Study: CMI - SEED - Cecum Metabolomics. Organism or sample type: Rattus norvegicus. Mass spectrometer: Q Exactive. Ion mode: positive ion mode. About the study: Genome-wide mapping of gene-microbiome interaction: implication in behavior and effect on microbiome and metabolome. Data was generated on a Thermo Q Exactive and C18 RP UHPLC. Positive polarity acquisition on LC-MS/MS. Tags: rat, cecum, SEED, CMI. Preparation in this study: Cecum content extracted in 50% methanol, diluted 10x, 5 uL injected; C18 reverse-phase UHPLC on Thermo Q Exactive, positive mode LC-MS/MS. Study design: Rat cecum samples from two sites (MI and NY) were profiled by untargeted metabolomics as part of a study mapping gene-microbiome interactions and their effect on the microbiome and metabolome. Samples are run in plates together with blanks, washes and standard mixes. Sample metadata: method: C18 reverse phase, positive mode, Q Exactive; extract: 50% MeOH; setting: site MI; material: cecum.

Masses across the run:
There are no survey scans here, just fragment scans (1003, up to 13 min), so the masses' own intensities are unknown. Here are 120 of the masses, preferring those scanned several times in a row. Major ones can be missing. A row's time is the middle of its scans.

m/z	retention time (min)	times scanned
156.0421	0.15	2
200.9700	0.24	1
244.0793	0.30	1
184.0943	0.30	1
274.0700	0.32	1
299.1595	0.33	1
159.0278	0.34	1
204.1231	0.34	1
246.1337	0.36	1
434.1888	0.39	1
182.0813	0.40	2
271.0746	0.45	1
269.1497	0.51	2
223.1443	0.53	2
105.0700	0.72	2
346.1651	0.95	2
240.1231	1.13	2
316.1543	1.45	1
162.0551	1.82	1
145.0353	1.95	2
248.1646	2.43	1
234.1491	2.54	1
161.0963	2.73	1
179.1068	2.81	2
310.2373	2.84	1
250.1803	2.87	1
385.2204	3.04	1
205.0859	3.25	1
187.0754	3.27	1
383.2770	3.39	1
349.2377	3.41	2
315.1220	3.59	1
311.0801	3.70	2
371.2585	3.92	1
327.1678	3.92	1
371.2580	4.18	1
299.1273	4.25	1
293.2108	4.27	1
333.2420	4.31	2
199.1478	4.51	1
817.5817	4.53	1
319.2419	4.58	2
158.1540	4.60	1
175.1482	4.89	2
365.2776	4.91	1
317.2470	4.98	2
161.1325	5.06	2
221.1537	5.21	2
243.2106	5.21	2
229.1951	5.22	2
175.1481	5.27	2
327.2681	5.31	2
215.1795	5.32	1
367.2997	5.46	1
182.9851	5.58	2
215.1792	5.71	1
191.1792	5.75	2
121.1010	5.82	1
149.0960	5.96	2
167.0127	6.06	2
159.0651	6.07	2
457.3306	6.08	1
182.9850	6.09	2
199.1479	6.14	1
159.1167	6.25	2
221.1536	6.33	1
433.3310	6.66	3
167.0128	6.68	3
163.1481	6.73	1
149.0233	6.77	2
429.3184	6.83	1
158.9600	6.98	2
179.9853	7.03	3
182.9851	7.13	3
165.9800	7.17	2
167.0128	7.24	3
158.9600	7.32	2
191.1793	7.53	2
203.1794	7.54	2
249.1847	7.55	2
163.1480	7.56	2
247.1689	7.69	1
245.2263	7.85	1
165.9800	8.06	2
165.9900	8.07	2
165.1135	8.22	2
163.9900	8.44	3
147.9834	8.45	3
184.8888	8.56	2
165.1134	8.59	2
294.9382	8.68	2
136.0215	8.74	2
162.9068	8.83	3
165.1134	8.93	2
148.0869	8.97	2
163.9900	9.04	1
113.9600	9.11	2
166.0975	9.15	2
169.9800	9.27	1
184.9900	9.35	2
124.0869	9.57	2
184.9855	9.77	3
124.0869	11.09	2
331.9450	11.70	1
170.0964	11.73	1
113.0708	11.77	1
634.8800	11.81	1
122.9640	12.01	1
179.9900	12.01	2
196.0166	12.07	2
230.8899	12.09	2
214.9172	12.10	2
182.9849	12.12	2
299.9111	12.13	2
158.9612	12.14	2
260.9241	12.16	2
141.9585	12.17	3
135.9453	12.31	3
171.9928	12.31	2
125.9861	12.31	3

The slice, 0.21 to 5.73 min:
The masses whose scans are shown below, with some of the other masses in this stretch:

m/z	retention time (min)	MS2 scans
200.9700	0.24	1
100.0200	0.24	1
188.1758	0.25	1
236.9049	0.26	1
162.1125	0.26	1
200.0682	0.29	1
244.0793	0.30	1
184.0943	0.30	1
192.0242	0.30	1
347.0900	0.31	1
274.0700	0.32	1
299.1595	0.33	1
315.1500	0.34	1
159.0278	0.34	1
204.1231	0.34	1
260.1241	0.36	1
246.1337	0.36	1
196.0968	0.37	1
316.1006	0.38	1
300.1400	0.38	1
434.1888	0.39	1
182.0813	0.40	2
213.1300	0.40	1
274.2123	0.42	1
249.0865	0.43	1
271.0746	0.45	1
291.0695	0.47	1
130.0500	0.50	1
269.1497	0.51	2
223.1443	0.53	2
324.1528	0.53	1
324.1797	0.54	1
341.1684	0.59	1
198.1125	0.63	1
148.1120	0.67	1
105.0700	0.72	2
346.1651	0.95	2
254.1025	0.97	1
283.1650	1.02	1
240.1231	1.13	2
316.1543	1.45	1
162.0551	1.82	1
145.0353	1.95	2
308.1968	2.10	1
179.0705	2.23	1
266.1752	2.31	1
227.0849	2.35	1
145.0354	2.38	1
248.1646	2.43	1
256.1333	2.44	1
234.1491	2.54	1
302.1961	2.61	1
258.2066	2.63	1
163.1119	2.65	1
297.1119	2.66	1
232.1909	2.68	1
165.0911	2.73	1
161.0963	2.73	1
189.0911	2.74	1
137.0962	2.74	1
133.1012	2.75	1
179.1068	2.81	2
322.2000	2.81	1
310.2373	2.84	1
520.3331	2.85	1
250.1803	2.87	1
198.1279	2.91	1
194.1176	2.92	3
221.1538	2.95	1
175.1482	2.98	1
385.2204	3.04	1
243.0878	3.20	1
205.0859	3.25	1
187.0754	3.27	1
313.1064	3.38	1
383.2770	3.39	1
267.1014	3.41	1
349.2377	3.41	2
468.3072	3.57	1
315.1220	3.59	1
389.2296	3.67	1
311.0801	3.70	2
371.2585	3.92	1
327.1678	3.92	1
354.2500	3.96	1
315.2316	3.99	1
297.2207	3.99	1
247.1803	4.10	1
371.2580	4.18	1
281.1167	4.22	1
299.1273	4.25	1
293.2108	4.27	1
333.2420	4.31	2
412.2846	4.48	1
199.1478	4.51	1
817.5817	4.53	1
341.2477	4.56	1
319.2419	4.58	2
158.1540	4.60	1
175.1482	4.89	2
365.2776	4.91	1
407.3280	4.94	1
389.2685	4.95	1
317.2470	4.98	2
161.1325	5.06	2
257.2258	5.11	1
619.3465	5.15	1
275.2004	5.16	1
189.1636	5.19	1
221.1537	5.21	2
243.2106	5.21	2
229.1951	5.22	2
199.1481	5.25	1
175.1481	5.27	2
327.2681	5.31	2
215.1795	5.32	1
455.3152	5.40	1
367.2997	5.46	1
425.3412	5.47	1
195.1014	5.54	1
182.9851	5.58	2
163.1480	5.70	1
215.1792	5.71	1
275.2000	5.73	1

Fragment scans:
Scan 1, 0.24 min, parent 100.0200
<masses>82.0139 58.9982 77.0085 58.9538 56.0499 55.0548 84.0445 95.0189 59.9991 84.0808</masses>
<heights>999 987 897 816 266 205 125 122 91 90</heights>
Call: No annotation.

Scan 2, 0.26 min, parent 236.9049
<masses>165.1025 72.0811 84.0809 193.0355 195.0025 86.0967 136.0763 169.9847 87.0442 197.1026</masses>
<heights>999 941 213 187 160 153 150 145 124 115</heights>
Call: No confident match or formula.

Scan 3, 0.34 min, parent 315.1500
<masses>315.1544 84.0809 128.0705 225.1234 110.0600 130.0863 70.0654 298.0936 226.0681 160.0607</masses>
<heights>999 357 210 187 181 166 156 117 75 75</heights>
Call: Fragments with one fitting formula: 130.0863 C6H12NO2+, 128.0705 C6H10NO2+, 110.0600 C6H8NO+, 84.0809 C5H10N+, 70.0654 C4H8N+. Possible markers: 84.0809 (lysine or pipecolate immonium), 70.0654 (proline immonium).

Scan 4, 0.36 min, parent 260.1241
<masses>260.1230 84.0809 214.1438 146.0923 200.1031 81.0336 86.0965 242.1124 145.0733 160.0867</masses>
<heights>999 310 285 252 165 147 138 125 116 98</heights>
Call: Ion formula probably C10H18N3O5+.
Peak formulas, by exact mass: 81.0336 C5H5O+; 84.0809 C5H10N+; 86.0965 C5H12N+; 146.0923 C5H12N3O2+; 160.0867 C9H10N3+; 200.1031 C8H14N3O3+ (C2H4O2 lost); 260.1230 precursor

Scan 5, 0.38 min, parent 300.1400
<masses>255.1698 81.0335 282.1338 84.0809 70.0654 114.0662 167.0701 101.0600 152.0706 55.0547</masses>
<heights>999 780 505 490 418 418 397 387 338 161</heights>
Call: Fragments with one fitting formula: 84.0809 C5H10N+, 81.0335 C5H5O+, 70.0654 C4H8N+, 55.0547 C4H7+. Possible markers: 84.0809 (lysine or pipecolate immonium), 70.0654 (proline immonium).

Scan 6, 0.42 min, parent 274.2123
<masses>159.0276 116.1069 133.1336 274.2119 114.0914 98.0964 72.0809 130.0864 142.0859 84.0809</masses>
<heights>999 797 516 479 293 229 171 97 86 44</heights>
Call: Ion formula probably C13H28N3O3+.
Peak formulas, by exact mass: 72.0809 C4H10N+; 84.0809 C5H10N+; 98.0964 C6H12N+; 114.0914 C6H12NO+; 116.1069 C6H14NO+; 130.0864 C6H12NO2+; 133.1336 C6H17N2O+; 142.0859 C7H12NO2+; 274.2119 precursor

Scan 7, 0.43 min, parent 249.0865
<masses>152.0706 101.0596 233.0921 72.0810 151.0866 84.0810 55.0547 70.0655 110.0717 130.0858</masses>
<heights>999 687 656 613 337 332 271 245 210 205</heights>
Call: Formula candidates: C12H13N2O4+, score 0.85. The first would be C12H12N2O4 as [M+H]+. Assuming C12H13N2O4+: fragments: 152.0706 C8H10NO2+, 151.0866 C8H11N2O+, 101.0596 C5H9O2+, 70.0655 C4H8N+, 55.0547 C4H7+.

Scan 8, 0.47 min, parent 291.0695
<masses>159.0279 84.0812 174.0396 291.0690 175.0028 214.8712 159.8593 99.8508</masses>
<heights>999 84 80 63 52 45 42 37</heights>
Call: Likely Inosine, O=c1nc[nH]c2c1ncn2C1OC(CO)C(O)C1O (C10H12N4O5, [M+Na]+). Class: Purine nucleosides.
Chance of each structure for C10H12N4O5 [M+Na]+: Inosine, O=c1nc[nH]c2c1ncn2C1OC(CO)C(O)C1O, p=0.81; something else, p=0.19
Peak formulas, by exact mass: 84.0812 C5H10N+; 159.0279 C5H4N4NaO+; 174.0396 C6H8NO5+; 291.0690 precursor

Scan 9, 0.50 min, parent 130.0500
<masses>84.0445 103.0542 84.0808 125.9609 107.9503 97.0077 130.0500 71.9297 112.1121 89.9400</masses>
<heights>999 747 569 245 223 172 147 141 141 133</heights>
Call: Tentatively Pyroglutamic acid, O=C1CCC(C(=O)O)N1 (C5H7NO3, [M+H]+). Much of the strong signal is not assigned to this ion.

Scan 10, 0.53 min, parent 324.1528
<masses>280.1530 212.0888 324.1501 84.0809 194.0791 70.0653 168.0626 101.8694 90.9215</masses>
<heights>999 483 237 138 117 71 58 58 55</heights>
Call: The ion is C13H23N3NaO5+. Another ion of the same compound would help confirm this.

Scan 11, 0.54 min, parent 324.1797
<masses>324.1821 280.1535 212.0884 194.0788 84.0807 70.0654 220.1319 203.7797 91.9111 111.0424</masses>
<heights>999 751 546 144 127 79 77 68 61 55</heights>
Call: Fragments with one fitting formula: 84.0807 C5H10N+, 70.0654 C4H8N+. Possible markers: 84.0807 (lysine or pipecolate immonium).

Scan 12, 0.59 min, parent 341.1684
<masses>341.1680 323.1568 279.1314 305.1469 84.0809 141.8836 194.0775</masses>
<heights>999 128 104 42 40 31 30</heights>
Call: Precursor loses H2O to 323.1568, 2 H2O to 305.1469. Fragments with one fitting formula: 84.0809 C5H10N+. Possible markers: 84.0809 (lysine or pipecolate immonium). Formula candidates: C14H26N2NaO6+, score 0.19.

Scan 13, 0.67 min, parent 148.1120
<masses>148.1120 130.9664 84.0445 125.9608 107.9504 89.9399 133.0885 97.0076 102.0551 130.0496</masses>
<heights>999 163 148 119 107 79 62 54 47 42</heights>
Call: Ion formula probably C10H14N+. Another ion of the same compound would help confirm this.

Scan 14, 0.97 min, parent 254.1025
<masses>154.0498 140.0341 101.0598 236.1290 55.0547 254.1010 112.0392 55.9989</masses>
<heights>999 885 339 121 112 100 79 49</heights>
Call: Ion formula probably C12H16NO5+.
Peak formulas, by exact mass: 55.0547 C4H7+; 101.0598 C5H9O2+; 112.0392 C5H6NO2+; 140.0341 C6H6NO3+; 154.0498 C7H8NO3+; 254.1010 precursor

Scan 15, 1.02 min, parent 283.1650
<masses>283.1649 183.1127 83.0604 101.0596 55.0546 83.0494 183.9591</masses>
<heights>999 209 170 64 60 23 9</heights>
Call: Ion formula probably C14H23N2O4+.
Chance of each structure for C14H23N2O4 [M]+: Cc1n(CCCCC(=O)O)cc[n+]1CCCCC(=O)O (in silico), p=0.16; something else, p=0.84
Peak formulas, by exact mass: 55.0546 C4H7+; 83.0494 C5H7O+; 83.0604 C4H7N2+; 101.0596 C5H9O2+; 183.1127 C9H15N2O2+; 283.1649 precursor

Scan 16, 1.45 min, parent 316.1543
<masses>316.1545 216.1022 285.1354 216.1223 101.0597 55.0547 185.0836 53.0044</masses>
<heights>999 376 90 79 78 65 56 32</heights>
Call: The ion is C18H22NO4+.
Peak formulas, by exact mass: 55.0547 C4H7+; 101.0597 C5H9O2+; 185.0836 C12H11NO+•; 216.1022 C13H14NO2+; 216.1223 C10H18NO4+; 285.1354 C17H19NO3+•; 316.1545 precursor

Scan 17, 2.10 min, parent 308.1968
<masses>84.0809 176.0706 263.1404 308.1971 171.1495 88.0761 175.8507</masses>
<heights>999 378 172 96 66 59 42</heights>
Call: The ion is C16H26N3O3+.
Peak formulas, by exact mass: 84.0809 C5H10N+; 88.0761 C4H10NO+; 171.1495 C9H19N2O+; 176.0706 C10H10NO2+; 308.1971 precursor

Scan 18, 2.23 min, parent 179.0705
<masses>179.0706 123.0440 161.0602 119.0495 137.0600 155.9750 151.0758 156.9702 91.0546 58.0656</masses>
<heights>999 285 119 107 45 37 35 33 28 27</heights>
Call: C10H11O3+; most likely C10H10O3 as [M+H]+. No structure assigned.
Chance of each structure for C10H10O3 [M+H]+: 5,6-dihydroxy-2-methyl-2,3-dihydroinden-1-one, CC1Cc2cc(O)c(O)cc2C1=O, p=0.17; 3-(3,4-dihydroxyphenyl)-2-methylprop-2-enal, CC(C=O)=Cc1ccc(O)c(O)c1, p=0.04; 6,7-dihydroxy-3,4-dihydro-2H-naphthalen-1-one, O=C1CCCc2cc(O)c(O)cc21, p=0.03; something else, p=0.76
Peak formulas, by exact mass: 91.0546 C7H7+ (C3H4O3 lost); 119.0495 C8H7O+ (C2H4O2 lost); 123.0440 C7H7O2+ (C3H4O lost); 137.0600 C8H9O2+ (C2H2O lost); 151.0758 C9H11O2+ (CO lost); 161.0602 C10H9O2+ (H2O lost); 179.0706 precursor

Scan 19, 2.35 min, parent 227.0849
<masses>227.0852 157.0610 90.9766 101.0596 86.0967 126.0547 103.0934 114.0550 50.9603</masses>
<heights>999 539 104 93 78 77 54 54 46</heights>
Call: Ion formula probably C10H15N2O2S+. The call may need more than this one scan.

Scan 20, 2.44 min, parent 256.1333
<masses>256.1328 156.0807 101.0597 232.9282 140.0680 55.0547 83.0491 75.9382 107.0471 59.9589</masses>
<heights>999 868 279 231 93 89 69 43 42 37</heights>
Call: C16H18NO2+; most likely C16H18NO2 as [M]+. No structure assigned. Class: Pyridines and derivatives.
Chance of each structure for C16H18NO2 [M]+: O=C(O)CCCC[n+]1ccc(-c2ccccc2)cc1 (in silico), p=0.18; O=C(O)CCCC[n+]1cccc(-c2ccccc2)c1 (in silico), p=0.03; something else, p=0.79
Peak formulas, by exact mass: 55.0547 C4H7+; 83.0491 C5H7O+; 101.0597 C5H9O2+; 156.0807 C11H10N+; 256.1328 precursor

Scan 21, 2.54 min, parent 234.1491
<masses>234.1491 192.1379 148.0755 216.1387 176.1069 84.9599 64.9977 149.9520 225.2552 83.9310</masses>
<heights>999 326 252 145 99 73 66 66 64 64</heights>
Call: The ion is C14H20NO2+.
Peak formulas, by exact mass: 148.0755 C9H10NO+ (C5H10O lost); 176.1069 C11H14NO+ (C3H6O lost); 192.1379 C12H18NO+ (C2H2O lost); 216.1387 C14H18NO+ (H2O lost); 234.1491 precursor

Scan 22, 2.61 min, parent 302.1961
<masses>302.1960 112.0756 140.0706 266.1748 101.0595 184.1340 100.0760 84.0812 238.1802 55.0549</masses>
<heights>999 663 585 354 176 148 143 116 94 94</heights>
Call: C15H28NO5+; most likely C15H27NO5 as [M+H]+. No structure assigned. Class: Fatty Acyls.
Peak formulas, by exact mass: 55.0549 C4H7+; 84.0812 C5H10N+; 100.0760 C5H10NO+; 101.0595 C5H9O2+; 112.0756 C6H10NO+; 140.0706 C7H10NO2+; 184.1340 C10H18NO2+; 238.1802 C14H24NO2+ (CH2O2 + H2O lost); 266.1748 C15H24NO3+ (2 H2O lost); 302.1960 precursor

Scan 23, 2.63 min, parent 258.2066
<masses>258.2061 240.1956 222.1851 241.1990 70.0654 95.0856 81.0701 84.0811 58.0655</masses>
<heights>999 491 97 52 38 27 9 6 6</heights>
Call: C14H28NO3+; most likely C14H27NO3 as [M+H]+. No structure assigned.
Chance of each structure for C14H27NO3 [M+H]+: CC1NC(CCCCCCCC(=O)O)CCC1O, p=0.21; something else, p=0.79
Peak formulas, by exact mass: 70.0654 C4H8N+; 95.0856 C7H11+; 222.1851 C14H24NO+ (2 H2O lost); 240.1956 C14H26NO2+ (H2O lost); 258.2061 precursor

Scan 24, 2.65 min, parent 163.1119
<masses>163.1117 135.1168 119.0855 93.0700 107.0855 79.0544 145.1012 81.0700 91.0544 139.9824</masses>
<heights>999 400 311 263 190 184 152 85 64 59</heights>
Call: The ion is C11H15O+.
Peak formulas, by exact mass: 79.0544 C6H7+ (C5H8O lost); 81.0700 C6H9+ (C5H6O lost); 91.0544 C7H7+ (C4H8O lost); 93.0700 C7H9+ (C4H6O lost); 107.0855 C8H11+ (C3H4O lost); 119.0855 C9H11+ (C2H4O lost); 135.1168 C10H15+ (CO lost); 145.1012 C11H13+ (H2O lost); 163.1117 precursor

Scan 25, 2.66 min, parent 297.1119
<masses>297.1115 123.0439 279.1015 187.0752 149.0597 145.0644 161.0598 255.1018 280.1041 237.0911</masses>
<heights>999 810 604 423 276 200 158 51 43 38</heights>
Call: The ion is C18H17O4+.
Peak formulas, by exact mass: 123.0439 C7H7O2+; 145.0644 C10H9O+; 149.0597 C9H9O2+; 161.0598 C10H9O2+; 187.0752 C12H11O2+; 237.0911 C16H13O2+ (C2H4O2 lost); 255.1018 C16H15O3+ (C2H2O lost); 279.1015 C18H15O3+ (H2O lost); 297.1115 precursor

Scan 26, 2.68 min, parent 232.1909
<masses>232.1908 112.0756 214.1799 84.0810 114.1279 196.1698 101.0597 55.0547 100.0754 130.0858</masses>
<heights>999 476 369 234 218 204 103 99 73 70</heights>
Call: C12H26NO3+; most likely C12H25NO3 as [M+H]+. No structure assigned.
Peak formulas, by exact mass: 55.0547 C4H7+; 84.0810 C5H10N+; 100.0754 C5H10NO+; 101.0597 C5H9O2+; 112.0756 C6H10NO+; 114.1279 C7H16N+; 130.0858 C6H12NO2+; 196.1698 C12H22NO+ (2 H2O lost); 214.1799 C12H24NO2+ (H2O lost); 232.1908 precursor

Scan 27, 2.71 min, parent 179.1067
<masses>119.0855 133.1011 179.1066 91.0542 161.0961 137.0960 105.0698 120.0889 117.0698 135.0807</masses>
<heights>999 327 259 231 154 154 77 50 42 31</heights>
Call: Level 3: related to the [M+H-H2O]+ ion of 3-hydroxy-4,6-nonadienoic acid, CCC=CC=CC(O)CC(=O)O, with +C2H2 (+26.0157 Da). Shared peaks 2, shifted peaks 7. Ion formula C11H15O2+. Suggests C2H2 more (two carbons and a double bond). The scaffold is a hypothesis.
Peak formulas, by exact mass: 91.0542 C7H7+ (C4H8O2 lost); 105.0698 C8H9+ (C3H6O2 lost); 117.0698 C9H9+ (C2H6O2 lost); 119.0855 C9H11+ (C2H4O2 lost); 133.1011 C10H13+ (CH2O2 lost); 135.0807 C9H11O+ (C2H4O lost); 137.0960 C9H13O+ (C2H2O lost); 161.0961 C11H13O+ (H2O lost); 179.1066 precursor

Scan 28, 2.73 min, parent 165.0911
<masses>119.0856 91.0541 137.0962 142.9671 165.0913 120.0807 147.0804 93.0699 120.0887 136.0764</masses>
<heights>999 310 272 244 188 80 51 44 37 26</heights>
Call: The ion is C10H13O2+.
Peak formulas, by exact mass: 91.0541 C7H7+ (C3H6O2 lost); 93.0699 C7H9+ (C3H4O2 lost); 119.0856 C9H11+ (CH2O2 lost); 137.0962 C9H13O+ (CO lost); 147.0804 C10H11O+ (H2O lost); 165.0913 precursor

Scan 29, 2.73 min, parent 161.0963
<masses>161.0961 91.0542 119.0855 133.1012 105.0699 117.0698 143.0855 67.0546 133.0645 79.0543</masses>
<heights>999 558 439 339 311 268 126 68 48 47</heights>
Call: The ion is C11H13O+.
Peak formulas, by exact mass: 67.0546 C5H7+ (C6H6O lost); 79.0543 C6H7+ (C5H6O lost); 91.0542 C7H7+ (C4H6O lost); 105.0699 C8H9+ (C3H4O lost); 117.0698 C9H9+ (C2H4O lost); 119.0855 C9H11+ (C2H2O lost); 133.0645 C9H9O+ (C2H4 lost); 133.1012 C10H13+ (CO lost); 143.0855 C11H11+ (H2O lost); 161.0961 precursor

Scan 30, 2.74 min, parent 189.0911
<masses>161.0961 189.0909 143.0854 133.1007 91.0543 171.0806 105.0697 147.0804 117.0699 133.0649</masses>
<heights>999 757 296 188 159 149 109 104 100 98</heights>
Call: The ion is C12H13O2+.
Chance of each structure for C12H14O3 [M+H-H2O]+: 7-(5-oxocyclopenten-1-yl)hept-5-ynoic acid, O=C(O)CCCC#CCC1=CCCC1=O, p=0.07; 9-butylidene-8,10-dioxatricyclo[4.3.1.01,6]dec-4-en-7-one, CCCC=C1OC(=O)C23C=CCCC12O3, p=0.03; something else, p=0.90
Peak formulas, by exact mass: 91.0543 C7H7+ (C5H6O2 lost); 105.0697 C8H9+ (C4H4O2 lost); 117.0699 C9H9+ (C3H4O2 lost); 133.0649 C9H9O+ (C3H4O lost); 133.1007 C10H13+ (C2O2 lost); 143.0854 C11H11+ (CH2O2 lost); 147.0804 C10H11O+ (C2H2O lost); 161.0961 C11H13O+ (CO lost); 171.0806 C12H11O+ (H2O lost); 189.0909 precursor

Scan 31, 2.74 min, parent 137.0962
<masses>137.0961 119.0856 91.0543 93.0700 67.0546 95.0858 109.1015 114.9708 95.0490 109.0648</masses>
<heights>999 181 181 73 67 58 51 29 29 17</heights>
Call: The ion is C9H13O+.
Peak formulas, by exact mass: 67.0546 C5H7+ (C4H6O lost); 91.0543 C7H7+ (C2H6O lost); 93.0700 C7H9+ (C2H4O lost); 95.0490 C6H7O+ (C3H6 lost); 95.0858 C7H11+ (C2H2O lost); 109.0648 C7H9O+ (C2H4 lost); 109.1015 C8H13+ (CO lost); 119.0856 C9H11+ (H2O lost); 137.0961 precursor

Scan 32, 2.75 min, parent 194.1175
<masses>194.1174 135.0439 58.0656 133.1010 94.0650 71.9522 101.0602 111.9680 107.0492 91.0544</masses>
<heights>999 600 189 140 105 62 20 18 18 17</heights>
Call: The ion is C11H16NO2+.
Chance of each structure for C11H16NO2 [M]+: (4-carboxyphenyl)methyl-trimethylazanium, C[N+](C)(C)Cc1ccc(C(=O)O)cc1, p=0.18; (3-carboxyphenyl)methyl-trimethylazanium, C[N+](C)(C)Cc1cccc(C(=O)O)c1, p=0.04; something else, p=0.78
Peak formulas, by exact mass: 58.0656 C3H8N+; 94.0650 C6H8N+; 133.1010 C10H13+ (CH3NO2 lost); 135.0439 C8H7O2+ (C3H9N lost); 194.1174 precursor

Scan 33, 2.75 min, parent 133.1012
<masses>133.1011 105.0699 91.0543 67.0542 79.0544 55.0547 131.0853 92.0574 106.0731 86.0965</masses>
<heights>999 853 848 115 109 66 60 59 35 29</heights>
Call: The ion is C10H13+.
Peak formulas, by exact mass: 55.0547 C4H7+ (C6H6 lost); 67.0542 C5H7+ (C5H6 lost); 79.0544 C6H7+ (C4H6 lost); 91.0543 C7H7+ (C3H6 lost); 105.0699 C8H9+ (C2H4 lost); 133.1011 precursor

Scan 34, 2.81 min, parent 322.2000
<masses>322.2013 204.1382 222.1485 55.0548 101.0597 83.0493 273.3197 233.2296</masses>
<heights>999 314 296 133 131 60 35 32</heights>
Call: The ion is C18H28NO4+.
Peak formulas, by exact mass: 55.0548 C4H7+; 83.0493 C5H7O+; 101.0597 C5H9O2+; 204.1382 C13H18NO+; 222.1485 C13H20NO2+; 322.2013 precursor

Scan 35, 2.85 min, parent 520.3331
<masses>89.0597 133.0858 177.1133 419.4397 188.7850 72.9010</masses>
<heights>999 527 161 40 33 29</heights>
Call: [M+NH4]+ of C22H46O12: undecaethylene glycol, OCCOCCOCCOCCOCCOCCOCCOCCOCCOCCOCCO. Class: Organooxygen compounds.
Chance of each structure for C22H46O12 [M+NH4]+: undecaethylene glycol, OCCOCCOCCOCCOCCOCCOCCOCCOCCOCCOCCO, p=0.95; something else, p=0.05
Peak formulas, by exact mass: 89.0597 C4H9O2+; 133.0858 C6H13O3+

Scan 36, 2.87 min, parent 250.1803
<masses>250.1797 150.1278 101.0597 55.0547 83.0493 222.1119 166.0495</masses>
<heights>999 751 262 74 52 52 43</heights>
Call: The ion is C15H24NO2+.
Peak formulas, by exact mass: 55.0547 C4H7+; 83.0493 C5H7O+; 101.0597 C5H9O2+; 150.1278 C10H16N+; 250.1797 precursor

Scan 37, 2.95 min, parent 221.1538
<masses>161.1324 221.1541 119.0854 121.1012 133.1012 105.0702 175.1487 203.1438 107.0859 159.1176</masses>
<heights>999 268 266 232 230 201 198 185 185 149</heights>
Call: C14H21O2+; most likely C14H20O2 as [M+H]+. No structure assigned.
Peak formulas, by exact mass: 105.0702 C8H9+; 107.0859 C8H11+; 119.0854 C9H11+; 121.1012 C9H13+; 133.1012 C10H13+ (C4H8O2 lost); 159.1176 C12H15+ (C2H6O2 lost); 161.1324 C12H17+ (C2H4O2 lost); 175.1487 C13H19+ (CH2O2 lost); 203.1438 C14H19O+ (H2O lost); 221.1541 precursor

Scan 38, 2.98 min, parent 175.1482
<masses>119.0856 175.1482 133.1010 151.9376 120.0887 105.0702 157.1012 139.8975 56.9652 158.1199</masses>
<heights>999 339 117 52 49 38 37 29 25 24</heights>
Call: The ion is C13H19+. This scan alone may not settle the call.
Peak formulas, by exact mass: 119.0856 C9H11+ (C4H8 lost); 133.1010 C10H13+ (C3H6 lost); 175.1482 precursor

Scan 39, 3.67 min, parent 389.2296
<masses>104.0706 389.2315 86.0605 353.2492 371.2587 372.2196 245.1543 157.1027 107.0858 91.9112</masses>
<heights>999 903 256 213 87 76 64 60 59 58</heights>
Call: Ion formula probably C21H34NaO5+. This scan alone may not settle the call. Much of the strong signal is not assigned to this ion.

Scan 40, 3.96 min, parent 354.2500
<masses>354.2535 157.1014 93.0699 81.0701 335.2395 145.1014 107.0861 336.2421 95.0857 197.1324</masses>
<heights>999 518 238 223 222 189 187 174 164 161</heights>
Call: Ion formula probably C24H33O2+. The selected precursor is its M+1 isotope peak.

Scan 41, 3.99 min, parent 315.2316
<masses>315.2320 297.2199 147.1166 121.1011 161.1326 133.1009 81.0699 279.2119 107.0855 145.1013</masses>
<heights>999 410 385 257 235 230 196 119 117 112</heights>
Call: The ion is C21H31O2+. Class: Steroids and steroid derivatives.
Peak formulas, by exact mass: 81.0699 C6H9+; 107.0855 C8H11+; 121.1011 C9H13+; 133.1009 C10H13+; 145.1013 C11H13+; 147.1166 C11H15+; 161.1326 C12H17+; 315.2320 precursor

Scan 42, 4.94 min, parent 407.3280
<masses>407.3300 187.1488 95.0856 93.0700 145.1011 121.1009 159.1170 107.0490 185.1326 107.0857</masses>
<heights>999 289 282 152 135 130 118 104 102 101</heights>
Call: Fragments with one fitting formula: 159.1170 C12H15+, 145.1011 C11H13+, 121.1009 C9H13+, 107.0857 C8H11+, 107.0490 C7H7O+, 95.0856 C7H11+, 93.0700 C7H9+.

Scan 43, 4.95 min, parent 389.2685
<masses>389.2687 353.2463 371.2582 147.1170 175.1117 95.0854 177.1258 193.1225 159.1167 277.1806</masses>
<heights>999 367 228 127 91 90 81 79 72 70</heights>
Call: The ion is C24H37O4+. Class: Steroids and steroid derivatives.
Chance of each structure: 3beta-Hydroxy-7-oxochol-5-en-24-oic Acid, CC(CCC(=O)O)C1CCC2C3C(=O)C=C4CC(O)CCC4(C)C3CCC12C as [M+H]+, p=0.13; 3beta-Hydroxy-11-oxo-5beta-chol-8-en-24-oic Acid, CC(CCC(=O)O)C1CCC2C3=C(C(=O)CC21C)C1(C)CCC(O)CC1CC3 as [M+H]+, p=0.10; CC(CCC(=O)O)C1CCC2C3C(=O)C(O)C4CC(O)CCC4(C)C3CCC12C as [M+H-H2O]+, p=0.06; 3,6-Diketocholanic acid, CC(CCC(=O)O)C1CCC2C3CC(=O)C4CC(=O)CCC4(C)C3CCC12C as [M+H]+, p=0.05; CC(CCC(=O)O)C1CCC2C3CCC4CC(=O)C(=O)CC4(C)C3CCC12C as [M+H]+, p=0.04; something else, p=0.62
Peak formulas, by exact mass: 95.0854 C7H11+; 147.1170 C11H15+; 159.1167 C12H15+; 175.1117 C12H15O+; 193.1225 C12H17O2+; 277.1806 C17H25O3+; 371.2582 C24H35O3+ (H2O lost); 389.2687 precursor

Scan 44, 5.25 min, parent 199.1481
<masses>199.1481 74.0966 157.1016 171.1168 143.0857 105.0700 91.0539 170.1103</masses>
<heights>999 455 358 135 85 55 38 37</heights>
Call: The ion is C15H19+. Possibly formed in the source.
Peak formulas, by exact mass: 91.0539 C7H7+; 105.0700 C8H9+ (C7H10 lost); 143.0857 C11H11+ (C4H8 lost); 157.1016 C12H13+ (C3H6 lost); 171.1168 C13H15+ (C2H4 lost); 199.1481 precursor

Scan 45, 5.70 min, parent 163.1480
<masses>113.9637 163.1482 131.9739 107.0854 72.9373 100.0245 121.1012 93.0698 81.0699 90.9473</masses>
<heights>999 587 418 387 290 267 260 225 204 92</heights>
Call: Ion formula probably C12H19+. Possibly formed in the source. Much of the strong signal is not assigned to this ion.

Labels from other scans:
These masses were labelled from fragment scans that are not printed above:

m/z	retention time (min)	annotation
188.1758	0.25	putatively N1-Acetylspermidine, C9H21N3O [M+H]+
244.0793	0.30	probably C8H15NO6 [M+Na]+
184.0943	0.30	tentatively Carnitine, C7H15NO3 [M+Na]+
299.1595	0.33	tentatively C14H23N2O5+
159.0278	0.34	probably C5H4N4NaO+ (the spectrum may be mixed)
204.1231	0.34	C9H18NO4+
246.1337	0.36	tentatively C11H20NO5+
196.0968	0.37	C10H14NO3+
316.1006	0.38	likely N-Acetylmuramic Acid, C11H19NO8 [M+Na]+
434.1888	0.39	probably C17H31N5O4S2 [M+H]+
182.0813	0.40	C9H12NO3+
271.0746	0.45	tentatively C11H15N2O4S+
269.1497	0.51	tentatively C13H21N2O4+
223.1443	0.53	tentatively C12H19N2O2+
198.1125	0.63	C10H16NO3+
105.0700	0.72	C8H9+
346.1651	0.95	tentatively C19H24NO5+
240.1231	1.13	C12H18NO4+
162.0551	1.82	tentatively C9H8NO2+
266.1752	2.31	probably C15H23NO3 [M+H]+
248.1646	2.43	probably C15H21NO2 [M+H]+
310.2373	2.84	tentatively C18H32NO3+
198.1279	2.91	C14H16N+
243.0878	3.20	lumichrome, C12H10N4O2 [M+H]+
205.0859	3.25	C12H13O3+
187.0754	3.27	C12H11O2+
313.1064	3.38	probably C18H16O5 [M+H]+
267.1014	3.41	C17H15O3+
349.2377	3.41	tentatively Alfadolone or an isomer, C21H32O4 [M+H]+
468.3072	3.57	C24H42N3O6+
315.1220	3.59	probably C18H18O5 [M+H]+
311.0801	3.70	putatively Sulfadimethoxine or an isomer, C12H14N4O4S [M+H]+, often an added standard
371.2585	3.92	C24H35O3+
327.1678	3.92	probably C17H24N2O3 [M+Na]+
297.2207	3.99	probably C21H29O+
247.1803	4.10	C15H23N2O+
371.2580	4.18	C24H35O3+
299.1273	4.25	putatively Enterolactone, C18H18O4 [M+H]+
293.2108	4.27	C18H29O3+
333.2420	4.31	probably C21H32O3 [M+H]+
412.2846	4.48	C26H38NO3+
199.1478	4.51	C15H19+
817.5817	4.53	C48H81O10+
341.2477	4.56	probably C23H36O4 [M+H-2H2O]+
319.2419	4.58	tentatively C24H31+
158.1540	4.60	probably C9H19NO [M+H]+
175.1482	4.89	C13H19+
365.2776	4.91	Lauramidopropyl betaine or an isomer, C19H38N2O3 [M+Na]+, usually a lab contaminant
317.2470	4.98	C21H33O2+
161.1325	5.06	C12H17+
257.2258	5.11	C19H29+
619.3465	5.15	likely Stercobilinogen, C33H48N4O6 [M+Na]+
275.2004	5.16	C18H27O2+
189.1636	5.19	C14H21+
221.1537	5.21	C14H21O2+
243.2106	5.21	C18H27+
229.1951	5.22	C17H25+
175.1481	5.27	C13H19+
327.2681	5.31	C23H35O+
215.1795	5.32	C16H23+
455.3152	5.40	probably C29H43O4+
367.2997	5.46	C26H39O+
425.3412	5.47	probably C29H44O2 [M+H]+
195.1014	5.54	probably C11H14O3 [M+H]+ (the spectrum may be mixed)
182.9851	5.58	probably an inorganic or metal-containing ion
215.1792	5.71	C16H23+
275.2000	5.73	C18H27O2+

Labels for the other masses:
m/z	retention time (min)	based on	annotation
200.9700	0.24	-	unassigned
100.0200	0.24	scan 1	unassigned
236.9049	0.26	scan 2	unassigned
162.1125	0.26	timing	probably [M+H]+ of the molecule that gives 184.0943 (tentatively Carnitine)
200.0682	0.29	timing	probably [M+K]+ of the molecule that gives 184.0943 (tentatively Carnitine)
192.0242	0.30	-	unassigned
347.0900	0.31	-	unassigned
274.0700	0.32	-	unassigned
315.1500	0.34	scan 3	unassigned
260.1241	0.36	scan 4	tentatively C10H18N3O5+
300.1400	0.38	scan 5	unassigned
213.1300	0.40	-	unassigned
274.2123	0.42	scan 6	tentatively C13H28N3O3+
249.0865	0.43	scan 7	unassigned
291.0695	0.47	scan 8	likely Inosine, C10H12N4O5 [M+Na]+
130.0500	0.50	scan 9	tentatively Pyroglutamic acid, C5H7NO3 [M+H]+ (the spectrum may be mixed)
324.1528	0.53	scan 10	probably C13H23N3NaO5+
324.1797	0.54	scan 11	unassigned
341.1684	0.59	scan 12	unassigned
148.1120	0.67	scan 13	tentatively C10H14N+
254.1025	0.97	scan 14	tentatively C12H16NO5+
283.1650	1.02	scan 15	tentatively C14H23N2O4+
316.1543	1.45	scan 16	C18H22NO4+
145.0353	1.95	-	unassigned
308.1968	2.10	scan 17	C16H26N3O3+
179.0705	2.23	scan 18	probably C10H10O3 [M+H]+
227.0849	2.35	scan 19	tentatively C10H15N2O2S+
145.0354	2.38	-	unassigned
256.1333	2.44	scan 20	probably C16H18NO2 [M]+
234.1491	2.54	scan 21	C14H20NO2+
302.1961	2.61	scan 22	probably C15H27NO5 [M+H]+
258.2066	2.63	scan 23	probably C14H27NO3 [M+H]+
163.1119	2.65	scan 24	C11H15O+
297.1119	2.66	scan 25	C18H17O4+
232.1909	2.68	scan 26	probably C12H25NO3 [M+H]+
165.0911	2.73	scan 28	C10H13O2+
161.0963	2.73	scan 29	C11H13O+
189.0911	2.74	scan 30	C12H13O2+
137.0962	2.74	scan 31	C9H13O+
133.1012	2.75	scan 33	C10H13+
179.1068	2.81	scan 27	C11H15O2+
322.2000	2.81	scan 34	C18H28NO4+
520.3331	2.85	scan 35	undecaethylene glycol, C22H46O12 [M+NH4]+, usually a lab contaminant
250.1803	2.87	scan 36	C15H24NO2+
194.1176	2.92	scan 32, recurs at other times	C11H16NO2+ (perhaps background, or a peak's tail)
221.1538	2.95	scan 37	probably C14H20O2 [M+H]+
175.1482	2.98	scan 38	probably C13H19+
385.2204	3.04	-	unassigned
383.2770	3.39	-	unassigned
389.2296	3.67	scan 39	tentatively C21H34NaO5+ (the spectrum may be mixed)
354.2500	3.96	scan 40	perhaps an isotope peak of C24H33O2+
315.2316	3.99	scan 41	C21H31O2+
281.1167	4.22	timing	probably [M+H-H2O]+ of the molecule that gives 299.1273 (putatively Enterolactone)
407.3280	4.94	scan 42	unassigned
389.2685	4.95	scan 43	C24H37O4+
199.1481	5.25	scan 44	C15H19+
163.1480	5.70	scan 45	tentatively C12H19+ (the spectrum may be mixed)

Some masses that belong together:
- At 0.30 min, 3 masses probably come from one molecule, tentatively Carnitine (C7H15NO3): 184.0943 [M+Na]+, 162.1125 [M+H]+ and 200.0682 [M+K]+.
- At 4.25 min, 2 masses probably come from one molecule, putatively Enterolactone (C18H18O4): 299.1273 [M+H]+ and 281.1167 [M+H-H2O]+.